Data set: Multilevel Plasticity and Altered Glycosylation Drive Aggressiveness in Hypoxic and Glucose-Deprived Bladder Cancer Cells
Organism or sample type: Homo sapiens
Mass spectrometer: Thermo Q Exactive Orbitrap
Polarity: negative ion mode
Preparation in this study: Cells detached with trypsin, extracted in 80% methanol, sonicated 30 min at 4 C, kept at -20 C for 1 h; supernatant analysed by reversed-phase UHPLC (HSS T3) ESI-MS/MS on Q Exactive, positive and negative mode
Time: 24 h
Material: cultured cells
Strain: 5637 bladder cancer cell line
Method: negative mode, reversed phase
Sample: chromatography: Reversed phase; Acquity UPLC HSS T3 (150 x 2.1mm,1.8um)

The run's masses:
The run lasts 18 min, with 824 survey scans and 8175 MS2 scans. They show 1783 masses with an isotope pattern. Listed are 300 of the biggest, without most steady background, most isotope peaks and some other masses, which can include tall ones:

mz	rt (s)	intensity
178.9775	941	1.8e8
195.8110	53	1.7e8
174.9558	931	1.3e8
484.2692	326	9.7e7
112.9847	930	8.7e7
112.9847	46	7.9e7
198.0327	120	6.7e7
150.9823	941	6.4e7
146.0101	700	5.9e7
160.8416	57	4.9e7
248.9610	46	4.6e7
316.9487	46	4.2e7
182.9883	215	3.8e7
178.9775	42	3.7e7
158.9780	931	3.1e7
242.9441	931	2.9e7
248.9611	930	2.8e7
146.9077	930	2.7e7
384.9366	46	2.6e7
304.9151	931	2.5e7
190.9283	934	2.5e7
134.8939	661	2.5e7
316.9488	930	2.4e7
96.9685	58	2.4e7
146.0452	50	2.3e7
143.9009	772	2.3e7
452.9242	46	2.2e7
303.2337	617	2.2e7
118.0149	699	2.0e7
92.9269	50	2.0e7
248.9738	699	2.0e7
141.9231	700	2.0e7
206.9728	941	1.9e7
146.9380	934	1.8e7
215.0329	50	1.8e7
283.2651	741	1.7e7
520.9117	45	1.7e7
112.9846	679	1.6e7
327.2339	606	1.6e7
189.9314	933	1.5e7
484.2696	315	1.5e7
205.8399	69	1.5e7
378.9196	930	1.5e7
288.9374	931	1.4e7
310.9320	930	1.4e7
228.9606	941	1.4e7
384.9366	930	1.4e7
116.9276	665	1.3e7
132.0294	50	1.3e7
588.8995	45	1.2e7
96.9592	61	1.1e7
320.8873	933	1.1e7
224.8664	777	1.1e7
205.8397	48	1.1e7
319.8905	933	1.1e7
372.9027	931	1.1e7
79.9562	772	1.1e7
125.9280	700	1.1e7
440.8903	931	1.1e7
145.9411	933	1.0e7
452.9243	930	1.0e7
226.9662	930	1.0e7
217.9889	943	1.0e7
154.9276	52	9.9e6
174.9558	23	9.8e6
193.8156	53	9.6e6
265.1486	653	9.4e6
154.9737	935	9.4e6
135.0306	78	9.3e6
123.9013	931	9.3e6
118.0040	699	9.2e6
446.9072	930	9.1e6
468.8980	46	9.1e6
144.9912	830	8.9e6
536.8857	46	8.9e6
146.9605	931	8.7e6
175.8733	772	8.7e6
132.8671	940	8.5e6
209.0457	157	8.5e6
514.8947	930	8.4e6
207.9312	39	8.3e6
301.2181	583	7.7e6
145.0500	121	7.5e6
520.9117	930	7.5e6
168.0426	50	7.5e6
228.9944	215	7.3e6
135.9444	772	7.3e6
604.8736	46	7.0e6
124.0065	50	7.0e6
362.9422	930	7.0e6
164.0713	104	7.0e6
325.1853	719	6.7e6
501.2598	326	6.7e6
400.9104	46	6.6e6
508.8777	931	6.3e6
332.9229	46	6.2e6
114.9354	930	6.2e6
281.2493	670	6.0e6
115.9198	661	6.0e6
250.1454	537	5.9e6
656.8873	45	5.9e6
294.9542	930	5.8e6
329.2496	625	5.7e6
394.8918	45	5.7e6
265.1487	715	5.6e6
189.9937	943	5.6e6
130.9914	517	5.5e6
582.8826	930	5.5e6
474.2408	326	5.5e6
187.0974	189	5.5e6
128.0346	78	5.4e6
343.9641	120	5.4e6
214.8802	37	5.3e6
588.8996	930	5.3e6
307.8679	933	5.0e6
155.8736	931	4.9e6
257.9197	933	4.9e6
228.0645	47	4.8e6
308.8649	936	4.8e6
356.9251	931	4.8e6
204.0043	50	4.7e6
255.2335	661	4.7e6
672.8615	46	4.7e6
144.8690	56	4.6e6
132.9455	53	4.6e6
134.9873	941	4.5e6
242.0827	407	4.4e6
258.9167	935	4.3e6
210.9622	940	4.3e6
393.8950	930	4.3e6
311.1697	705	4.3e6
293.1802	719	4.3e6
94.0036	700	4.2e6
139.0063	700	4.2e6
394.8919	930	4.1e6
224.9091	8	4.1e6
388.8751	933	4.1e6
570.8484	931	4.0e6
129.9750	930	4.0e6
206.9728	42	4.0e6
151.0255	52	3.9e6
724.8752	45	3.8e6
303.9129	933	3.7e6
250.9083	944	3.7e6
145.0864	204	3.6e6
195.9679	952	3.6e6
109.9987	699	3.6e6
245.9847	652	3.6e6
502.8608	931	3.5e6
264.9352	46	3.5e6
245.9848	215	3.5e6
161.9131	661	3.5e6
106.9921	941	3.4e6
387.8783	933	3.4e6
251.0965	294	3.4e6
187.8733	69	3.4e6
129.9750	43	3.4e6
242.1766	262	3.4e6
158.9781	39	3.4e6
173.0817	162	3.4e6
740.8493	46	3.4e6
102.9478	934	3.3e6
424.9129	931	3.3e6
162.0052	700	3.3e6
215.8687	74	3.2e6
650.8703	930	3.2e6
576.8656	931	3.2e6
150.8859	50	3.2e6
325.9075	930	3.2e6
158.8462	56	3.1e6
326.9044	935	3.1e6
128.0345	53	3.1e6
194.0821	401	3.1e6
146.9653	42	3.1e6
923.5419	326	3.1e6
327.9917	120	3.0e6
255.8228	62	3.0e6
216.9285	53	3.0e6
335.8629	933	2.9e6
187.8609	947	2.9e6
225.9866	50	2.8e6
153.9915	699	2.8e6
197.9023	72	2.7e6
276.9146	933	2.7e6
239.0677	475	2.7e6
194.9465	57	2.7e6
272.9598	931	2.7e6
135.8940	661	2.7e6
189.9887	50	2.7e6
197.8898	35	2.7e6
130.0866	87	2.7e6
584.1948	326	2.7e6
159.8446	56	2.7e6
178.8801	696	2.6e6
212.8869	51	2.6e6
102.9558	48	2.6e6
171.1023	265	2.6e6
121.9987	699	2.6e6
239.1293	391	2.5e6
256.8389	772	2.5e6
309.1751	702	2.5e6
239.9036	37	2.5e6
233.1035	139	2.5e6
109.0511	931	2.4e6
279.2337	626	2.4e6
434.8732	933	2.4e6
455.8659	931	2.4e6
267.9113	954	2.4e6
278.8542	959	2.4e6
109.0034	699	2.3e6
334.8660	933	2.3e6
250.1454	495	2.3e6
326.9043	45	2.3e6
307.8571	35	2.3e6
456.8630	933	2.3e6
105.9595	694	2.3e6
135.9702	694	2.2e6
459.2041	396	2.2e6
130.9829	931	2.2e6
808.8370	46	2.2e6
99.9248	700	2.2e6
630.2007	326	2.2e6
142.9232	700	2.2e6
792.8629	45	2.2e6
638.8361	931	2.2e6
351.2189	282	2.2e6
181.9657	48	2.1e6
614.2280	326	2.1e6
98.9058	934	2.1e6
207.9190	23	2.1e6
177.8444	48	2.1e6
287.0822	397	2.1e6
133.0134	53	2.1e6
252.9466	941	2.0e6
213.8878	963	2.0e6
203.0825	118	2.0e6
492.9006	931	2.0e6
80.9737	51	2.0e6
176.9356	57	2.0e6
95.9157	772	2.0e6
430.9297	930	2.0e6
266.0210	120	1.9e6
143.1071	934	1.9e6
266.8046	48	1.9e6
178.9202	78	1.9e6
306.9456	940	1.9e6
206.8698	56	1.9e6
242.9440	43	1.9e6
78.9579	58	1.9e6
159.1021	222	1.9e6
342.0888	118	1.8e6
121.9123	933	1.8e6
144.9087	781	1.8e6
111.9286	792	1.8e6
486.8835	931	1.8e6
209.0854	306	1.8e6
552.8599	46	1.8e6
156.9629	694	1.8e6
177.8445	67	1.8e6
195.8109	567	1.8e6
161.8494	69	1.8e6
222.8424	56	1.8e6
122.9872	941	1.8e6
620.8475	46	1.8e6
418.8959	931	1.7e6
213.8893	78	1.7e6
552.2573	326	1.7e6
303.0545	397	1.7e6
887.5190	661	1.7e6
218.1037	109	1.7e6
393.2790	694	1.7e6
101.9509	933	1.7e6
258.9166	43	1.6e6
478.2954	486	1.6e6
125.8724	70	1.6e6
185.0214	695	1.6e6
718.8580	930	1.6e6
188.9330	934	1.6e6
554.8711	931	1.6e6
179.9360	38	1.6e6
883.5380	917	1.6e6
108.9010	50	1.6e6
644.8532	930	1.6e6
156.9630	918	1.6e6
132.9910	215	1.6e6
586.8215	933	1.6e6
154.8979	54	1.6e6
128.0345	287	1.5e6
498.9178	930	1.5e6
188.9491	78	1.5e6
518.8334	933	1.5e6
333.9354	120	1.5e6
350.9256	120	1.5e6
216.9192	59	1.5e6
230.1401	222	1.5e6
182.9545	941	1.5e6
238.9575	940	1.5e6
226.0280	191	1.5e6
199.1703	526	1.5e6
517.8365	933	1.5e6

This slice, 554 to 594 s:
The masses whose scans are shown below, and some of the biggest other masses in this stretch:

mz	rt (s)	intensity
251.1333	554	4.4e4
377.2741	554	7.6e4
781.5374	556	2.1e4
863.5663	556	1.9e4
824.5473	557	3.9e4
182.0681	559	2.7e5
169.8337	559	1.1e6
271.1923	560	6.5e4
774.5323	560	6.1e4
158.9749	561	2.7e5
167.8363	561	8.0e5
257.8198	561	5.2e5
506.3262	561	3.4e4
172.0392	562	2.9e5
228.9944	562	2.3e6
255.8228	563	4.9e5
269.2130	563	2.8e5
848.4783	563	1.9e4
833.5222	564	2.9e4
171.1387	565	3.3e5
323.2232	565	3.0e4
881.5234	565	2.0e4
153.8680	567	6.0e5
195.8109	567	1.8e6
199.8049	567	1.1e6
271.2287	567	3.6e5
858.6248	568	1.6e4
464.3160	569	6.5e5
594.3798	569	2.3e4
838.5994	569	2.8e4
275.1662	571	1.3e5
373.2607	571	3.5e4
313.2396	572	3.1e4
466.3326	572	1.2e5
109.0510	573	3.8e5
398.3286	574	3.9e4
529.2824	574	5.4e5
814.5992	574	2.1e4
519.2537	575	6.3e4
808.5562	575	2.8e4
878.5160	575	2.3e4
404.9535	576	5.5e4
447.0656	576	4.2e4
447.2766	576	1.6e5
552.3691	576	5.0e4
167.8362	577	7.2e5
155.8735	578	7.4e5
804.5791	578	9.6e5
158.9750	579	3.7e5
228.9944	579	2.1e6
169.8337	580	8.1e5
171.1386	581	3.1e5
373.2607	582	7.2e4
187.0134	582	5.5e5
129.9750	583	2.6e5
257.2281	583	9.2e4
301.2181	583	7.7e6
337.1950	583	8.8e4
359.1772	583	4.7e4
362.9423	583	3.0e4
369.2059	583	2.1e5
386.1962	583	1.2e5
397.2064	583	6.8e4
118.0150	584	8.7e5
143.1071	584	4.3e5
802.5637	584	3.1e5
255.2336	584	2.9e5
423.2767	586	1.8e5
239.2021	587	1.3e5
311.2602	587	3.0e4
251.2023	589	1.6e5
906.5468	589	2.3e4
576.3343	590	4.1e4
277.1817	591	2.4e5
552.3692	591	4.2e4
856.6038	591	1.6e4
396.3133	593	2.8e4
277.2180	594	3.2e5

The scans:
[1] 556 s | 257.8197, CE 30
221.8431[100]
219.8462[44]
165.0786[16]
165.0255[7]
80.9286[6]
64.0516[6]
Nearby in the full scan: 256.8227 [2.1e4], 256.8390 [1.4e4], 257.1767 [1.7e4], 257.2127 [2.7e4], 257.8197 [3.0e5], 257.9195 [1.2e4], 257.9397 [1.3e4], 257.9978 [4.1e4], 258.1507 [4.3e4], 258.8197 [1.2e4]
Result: Reads as inorganic or metal-containing ion. This scan alone may not settle the call. Confidence 0.78.

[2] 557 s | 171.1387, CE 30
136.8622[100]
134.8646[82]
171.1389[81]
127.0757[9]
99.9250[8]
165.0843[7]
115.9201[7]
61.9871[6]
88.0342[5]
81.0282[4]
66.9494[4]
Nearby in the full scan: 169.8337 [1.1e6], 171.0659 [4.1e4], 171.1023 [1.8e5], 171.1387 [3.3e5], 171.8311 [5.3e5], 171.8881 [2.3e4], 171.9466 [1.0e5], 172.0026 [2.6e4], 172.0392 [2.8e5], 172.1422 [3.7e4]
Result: Reads as inorganic or metal-containing ion. Confidence 0.80. The spectrum may be mixed.

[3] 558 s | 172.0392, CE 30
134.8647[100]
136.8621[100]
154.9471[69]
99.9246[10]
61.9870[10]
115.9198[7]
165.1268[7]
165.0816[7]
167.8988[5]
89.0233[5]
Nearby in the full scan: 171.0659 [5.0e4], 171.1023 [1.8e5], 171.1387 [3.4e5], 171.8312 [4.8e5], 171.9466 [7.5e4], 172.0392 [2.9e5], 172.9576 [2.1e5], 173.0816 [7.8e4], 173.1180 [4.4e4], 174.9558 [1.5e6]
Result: Reads as inorganic or metal-containing ion. Confidence 0.80. The spectrum may be mixed.

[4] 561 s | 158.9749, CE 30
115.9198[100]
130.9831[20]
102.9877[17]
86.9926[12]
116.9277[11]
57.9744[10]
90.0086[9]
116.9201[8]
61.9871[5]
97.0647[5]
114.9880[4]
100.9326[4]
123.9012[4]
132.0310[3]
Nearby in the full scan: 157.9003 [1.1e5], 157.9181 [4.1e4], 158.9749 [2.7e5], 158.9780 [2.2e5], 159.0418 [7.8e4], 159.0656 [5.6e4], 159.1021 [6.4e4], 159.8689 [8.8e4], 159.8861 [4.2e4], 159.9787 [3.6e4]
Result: Reads as inorganic or metal-containing ion. Confidence 0.80. The spectrum may be mixed.

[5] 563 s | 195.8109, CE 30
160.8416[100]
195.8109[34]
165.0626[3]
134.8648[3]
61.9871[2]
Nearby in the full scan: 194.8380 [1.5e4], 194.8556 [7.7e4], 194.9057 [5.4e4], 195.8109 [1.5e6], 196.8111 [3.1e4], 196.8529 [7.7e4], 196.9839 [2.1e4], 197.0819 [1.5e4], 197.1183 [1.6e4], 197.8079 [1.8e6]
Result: Reads as inorganic or metal-containing ion. This scan alone may not settle the call. Confidence 0.78.

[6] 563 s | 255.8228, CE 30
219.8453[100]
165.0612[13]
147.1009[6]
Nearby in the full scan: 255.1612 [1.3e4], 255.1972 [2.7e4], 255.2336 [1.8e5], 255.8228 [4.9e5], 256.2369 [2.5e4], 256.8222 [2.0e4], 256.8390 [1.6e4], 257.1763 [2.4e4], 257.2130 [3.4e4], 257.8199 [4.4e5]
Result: Reads as inorganic or metal-containing ion. This scan alone may not settle the call. Confidence 0.78.

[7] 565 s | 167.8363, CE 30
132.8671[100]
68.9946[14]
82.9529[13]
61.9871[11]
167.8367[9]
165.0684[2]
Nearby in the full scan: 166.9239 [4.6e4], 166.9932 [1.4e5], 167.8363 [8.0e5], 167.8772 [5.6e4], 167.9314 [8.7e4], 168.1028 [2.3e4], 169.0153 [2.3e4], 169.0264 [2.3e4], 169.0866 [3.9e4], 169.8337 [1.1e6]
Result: Reads as inorganic or metal-containing ion. Confidence 0.80.

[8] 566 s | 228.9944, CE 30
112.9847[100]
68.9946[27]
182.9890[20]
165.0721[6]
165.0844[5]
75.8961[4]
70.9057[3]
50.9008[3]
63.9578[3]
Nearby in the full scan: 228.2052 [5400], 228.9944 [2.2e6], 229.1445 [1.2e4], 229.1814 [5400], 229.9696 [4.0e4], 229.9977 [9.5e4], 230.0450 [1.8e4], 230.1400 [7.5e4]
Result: Mass differences fit CH2O2 to 182.9890. Composition C4H3F6O4-; not identified further. This ion alone may not settle the call.

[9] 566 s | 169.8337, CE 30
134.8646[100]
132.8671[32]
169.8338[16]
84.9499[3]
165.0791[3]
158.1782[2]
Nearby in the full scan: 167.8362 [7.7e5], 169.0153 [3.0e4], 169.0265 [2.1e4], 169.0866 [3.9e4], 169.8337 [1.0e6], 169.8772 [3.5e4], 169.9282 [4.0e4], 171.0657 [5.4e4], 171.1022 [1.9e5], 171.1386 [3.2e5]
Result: Reads as inorganic or metal-containing ion. Confidence 0.80.

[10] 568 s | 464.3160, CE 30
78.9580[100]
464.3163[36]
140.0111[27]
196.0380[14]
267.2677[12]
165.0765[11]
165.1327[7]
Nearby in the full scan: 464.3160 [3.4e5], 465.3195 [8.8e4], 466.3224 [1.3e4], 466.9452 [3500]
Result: Composition C23H47NO6P-; not identified further. This scan alone may not settle the call.

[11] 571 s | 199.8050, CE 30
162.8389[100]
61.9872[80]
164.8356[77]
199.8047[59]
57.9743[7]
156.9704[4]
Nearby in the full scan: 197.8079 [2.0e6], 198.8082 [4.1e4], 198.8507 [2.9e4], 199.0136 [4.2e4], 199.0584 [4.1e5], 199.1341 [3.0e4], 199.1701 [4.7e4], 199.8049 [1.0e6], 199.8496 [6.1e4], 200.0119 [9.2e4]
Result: Reads as inorganic or metal-containing ion. This scan alone may not settle the call. Confidence 0.78.

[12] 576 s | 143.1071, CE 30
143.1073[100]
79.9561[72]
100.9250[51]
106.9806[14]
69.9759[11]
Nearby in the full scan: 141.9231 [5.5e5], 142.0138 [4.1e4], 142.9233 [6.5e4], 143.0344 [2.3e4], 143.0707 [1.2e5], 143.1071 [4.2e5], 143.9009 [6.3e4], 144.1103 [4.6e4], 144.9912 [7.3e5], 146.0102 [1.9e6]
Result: Reads as inorganic or metal-containing ion. This scan alone may not settle the call. Confidence 0.78.

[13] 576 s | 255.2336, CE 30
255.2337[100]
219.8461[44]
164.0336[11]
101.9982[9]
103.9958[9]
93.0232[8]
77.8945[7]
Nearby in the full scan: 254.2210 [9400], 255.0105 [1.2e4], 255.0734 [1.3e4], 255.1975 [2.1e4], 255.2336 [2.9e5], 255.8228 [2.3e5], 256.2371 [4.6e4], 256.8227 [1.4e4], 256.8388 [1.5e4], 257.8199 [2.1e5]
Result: Composition C16H31O2-; not identified further. May be an in-source fragment. The spectrum may be mixed.

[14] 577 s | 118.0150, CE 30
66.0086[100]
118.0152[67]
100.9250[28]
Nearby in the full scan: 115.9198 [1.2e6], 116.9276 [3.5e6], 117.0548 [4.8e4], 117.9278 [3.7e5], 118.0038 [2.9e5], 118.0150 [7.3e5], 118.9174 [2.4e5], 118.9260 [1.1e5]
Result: Composition C3H4NO4-; not identified further. This scan alone may not settle the call. The spectrum may be mixed.

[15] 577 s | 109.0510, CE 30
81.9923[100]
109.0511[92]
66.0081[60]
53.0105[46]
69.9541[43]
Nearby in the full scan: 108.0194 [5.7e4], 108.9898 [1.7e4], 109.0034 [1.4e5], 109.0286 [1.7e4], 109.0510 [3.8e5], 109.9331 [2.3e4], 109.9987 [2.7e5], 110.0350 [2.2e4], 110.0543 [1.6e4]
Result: Ion formula probably C3H9O4-. This scan alone may not settle the call. Much of the strong signal is not assigned to this ion.

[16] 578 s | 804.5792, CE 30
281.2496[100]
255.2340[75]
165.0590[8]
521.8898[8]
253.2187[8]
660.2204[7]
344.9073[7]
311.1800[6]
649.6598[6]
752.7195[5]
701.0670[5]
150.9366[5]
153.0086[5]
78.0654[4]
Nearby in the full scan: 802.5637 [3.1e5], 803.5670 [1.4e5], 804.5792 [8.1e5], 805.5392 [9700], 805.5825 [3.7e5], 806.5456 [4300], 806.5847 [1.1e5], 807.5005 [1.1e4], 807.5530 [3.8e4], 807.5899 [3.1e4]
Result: Peaks explained: 281.2496 C18H33O2-, 255.2340 C16H31O2-. Probably PC 34:1, C42H82NO8P, as [M+HCOO]-. Confidence 0.85.

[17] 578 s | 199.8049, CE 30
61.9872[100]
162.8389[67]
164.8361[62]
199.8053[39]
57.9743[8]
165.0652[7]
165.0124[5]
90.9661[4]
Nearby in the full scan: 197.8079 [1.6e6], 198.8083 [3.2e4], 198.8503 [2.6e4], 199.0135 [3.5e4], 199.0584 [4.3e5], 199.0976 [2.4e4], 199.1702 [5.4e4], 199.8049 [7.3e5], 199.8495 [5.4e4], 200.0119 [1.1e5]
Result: Reads as inorganic or metal-containing ion. Confidence 0.80. The spectrum may be mixed.

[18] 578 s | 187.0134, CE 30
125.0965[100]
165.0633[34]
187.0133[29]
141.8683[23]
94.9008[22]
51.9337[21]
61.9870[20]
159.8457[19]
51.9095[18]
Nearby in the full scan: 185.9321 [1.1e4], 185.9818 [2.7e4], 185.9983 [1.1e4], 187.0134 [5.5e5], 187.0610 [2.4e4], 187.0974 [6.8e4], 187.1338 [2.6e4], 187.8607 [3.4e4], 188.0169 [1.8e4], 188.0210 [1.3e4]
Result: Reads as inorganic or metal-containing ion. Confidence 0.65.

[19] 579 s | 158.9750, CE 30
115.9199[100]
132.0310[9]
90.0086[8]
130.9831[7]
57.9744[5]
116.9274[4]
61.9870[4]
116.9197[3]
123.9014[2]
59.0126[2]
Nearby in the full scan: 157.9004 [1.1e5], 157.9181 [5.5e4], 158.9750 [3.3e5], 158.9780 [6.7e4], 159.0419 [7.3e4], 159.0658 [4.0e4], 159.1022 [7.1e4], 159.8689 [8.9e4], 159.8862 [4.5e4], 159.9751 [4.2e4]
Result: Reads as inorganic or metal-containing ion. Confidence 0.80. The spectrum may be mixed.

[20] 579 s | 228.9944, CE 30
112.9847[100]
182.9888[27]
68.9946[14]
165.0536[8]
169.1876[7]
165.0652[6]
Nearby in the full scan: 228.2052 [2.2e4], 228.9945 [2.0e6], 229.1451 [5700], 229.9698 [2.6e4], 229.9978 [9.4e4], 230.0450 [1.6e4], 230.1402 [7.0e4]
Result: Mass differences fit CH2O2 to 182.9888. Composition C4H3F6O4-; not identified further. This ion alone may not settle the call.

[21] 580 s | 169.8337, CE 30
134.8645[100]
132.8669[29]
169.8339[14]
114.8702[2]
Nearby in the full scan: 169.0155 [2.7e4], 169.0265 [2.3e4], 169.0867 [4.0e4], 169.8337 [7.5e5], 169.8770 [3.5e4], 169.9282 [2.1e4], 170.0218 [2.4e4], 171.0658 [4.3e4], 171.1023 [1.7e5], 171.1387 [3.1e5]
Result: Reads as inorganic or metal-containing ion. This scan alone may not settle the call. Confidence 0.78.

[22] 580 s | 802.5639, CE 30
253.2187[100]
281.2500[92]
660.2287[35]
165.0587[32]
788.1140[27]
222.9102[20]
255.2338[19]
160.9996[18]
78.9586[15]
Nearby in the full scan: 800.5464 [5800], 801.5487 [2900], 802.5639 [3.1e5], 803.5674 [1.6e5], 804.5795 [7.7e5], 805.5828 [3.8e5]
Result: Peaks explained: 281.2500 C18H33O2-, 253.2187 C16H29O2-. Ion formula probably C43H81NO10P-. Confidence 0.71.

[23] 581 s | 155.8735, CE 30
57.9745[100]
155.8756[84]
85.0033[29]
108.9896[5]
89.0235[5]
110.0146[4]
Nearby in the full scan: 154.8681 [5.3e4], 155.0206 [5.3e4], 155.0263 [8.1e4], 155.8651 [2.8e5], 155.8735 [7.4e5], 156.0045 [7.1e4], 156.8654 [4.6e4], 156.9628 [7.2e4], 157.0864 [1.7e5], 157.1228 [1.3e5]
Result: Reads as inorganic or metal-containing ion. This scan alone may not settle the call. Confidence 0.78.

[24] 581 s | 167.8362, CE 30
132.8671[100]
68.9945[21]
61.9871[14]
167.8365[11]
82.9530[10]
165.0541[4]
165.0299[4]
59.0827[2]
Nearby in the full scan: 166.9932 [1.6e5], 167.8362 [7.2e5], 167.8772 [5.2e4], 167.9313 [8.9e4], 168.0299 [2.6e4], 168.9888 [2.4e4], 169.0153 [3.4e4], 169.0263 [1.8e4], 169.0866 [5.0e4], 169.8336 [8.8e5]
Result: Reads as inorganic or metal-containing ion. Confidence 0.80.

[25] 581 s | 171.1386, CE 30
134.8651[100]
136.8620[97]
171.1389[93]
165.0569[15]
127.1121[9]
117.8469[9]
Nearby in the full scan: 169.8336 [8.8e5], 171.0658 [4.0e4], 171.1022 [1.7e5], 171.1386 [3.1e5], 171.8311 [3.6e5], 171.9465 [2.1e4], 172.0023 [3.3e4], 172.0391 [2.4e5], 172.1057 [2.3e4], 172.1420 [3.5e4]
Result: Ion formula probably C10H19O2-. Much of the strong signal is not assigned to this ion. The spectrum may be mixed.

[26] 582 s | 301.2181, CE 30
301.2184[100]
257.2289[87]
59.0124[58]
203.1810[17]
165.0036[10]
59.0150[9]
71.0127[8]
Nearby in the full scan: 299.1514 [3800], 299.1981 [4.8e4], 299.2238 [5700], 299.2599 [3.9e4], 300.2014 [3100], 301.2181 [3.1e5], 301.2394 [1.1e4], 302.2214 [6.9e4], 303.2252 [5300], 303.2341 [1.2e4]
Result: Mass differences fit CO2 to 257.2289. Ion C20H29O2-, likely [M-H]- of C20H30O2; structure open. This scan alone may not settle the call. Confidence 0.83.

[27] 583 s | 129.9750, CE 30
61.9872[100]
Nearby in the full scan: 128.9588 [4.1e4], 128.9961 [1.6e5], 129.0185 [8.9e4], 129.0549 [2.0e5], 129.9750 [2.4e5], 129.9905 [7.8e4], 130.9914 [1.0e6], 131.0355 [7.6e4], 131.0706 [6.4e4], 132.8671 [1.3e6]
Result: Reads as inorganic or metal-containing ion. Confidence 0.65.

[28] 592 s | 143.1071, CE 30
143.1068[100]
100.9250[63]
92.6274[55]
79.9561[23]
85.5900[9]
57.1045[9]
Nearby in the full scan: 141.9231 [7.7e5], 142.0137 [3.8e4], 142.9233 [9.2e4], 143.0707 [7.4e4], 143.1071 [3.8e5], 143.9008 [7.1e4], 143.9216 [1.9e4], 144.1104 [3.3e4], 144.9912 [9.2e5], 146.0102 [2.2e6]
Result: Reads as inorganic or metal-containing ion. This scan alone may not settle the call. Confidence 0.78.

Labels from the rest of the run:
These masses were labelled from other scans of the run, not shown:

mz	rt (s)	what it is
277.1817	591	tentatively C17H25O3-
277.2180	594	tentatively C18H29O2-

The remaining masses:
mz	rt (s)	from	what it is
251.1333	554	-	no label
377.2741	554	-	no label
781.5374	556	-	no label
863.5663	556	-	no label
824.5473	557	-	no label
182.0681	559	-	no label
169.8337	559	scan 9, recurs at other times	probably an inorganic or metal-containing ion (perhaps background, or a peak's tail)
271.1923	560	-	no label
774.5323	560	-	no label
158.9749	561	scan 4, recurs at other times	probably an inorganic or metal-containing ion (perhaps background, or a peak's tail)
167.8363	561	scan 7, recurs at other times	probably an inorganic or metal-containing ion (perhaps background, or a peak's tail)
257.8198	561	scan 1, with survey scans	probably an isotope peak of 255.8228
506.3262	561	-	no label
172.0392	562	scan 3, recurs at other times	probably an inorganic or metal-containing ion (perhaps background, or a peak's tail)
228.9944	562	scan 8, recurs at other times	probably C4H3F6O4- (perhaps background, or a peak's tail)
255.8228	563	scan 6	probably an inorganic or metal-containing ion
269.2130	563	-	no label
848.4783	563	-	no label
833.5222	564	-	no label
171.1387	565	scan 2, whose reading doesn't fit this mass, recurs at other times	no label (perhaps background, or a peak's tail)
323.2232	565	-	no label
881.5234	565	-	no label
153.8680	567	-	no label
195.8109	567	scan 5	probably an inorganic or metal-containing ion
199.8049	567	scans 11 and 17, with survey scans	probably an isotope peak of 197.8079
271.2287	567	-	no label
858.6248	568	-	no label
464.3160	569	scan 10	probably C23H47NO6P-
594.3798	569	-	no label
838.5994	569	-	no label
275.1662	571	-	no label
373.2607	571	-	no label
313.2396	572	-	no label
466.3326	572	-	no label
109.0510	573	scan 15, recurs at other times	tentatively C3H9O4- (the spectrum may be mixed) (perhaps background, or a peak's tail)
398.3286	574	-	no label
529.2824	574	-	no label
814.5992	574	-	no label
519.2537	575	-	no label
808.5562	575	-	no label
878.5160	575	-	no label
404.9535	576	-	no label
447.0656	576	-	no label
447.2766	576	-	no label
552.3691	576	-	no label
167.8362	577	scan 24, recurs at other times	probably an inorganic or metal-containing ion (perhaps background, or a peak's tail)
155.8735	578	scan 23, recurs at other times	probably an inorganic or metal-containing ion (perhaps background, or a peak's tail)
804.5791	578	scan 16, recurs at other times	likely PC 34:1, C42H82NO8P [M+HCOO]- (perhaps background, or a peak's tail)
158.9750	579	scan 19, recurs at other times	probably an inorganic or metal-containing ion (perhaps background, or a peak's tail)
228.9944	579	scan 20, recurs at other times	probably C4H3F6O4- (perhaps background, or a peak's tail)
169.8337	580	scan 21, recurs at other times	probably an inorganic or metal-containing ion (perhaps background, or a peak's tail)
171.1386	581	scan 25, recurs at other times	tentatively C10H19O2- (the spectrum may be mixed) (perhaps background, or a peak's tail)
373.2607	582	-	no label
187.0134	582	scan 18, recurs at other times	probably an inorganic or metal-containing ion (perhaps background, or a peak's tail)
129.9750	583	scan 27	probably an inorganic or metal-containing ion
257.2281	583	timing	probably an in-source fragment of the molecule that gives 301.2181 (C20H30O2)
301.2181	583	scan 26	probably C20H30O2 [M-H]-
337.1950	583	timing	probably [M+Cl]- of the molecule that gives 301.2181 (C20H30O2)
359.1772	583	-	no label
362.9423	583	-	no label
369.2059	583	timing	probably [M-H+HCOONa]- of the molecule that gives 301.2181 (C20H30O2)
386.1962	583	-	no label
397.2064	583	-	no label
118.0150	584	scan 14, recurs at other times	probably C3H4NO4- (the spectrum may be mixed) (perhaps background, or a peak's tail)
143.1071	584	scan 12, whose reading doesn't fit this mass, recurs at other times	no label (perhaps background, or a peak's tail)
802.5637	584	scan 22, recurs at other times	tentatively C43H81NO10P- (perhaps background, or a peak's tail)
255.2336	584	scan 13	probably C16H31O2- (the spectrum may be mixed)
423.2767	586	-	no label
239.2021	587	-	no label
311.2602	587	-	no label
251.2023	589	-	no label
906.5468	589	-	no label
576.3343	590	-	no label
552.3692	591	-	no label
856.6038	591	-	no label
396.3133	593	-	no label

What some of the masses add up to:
- At 583 s, 4 masses probably come from one molecule, C20H30O2: 301.2181 [M-H]-, 337.1950 [M+Cl]-, 369.2059 [M-H+HCOONa]- and 257.2281 fragment.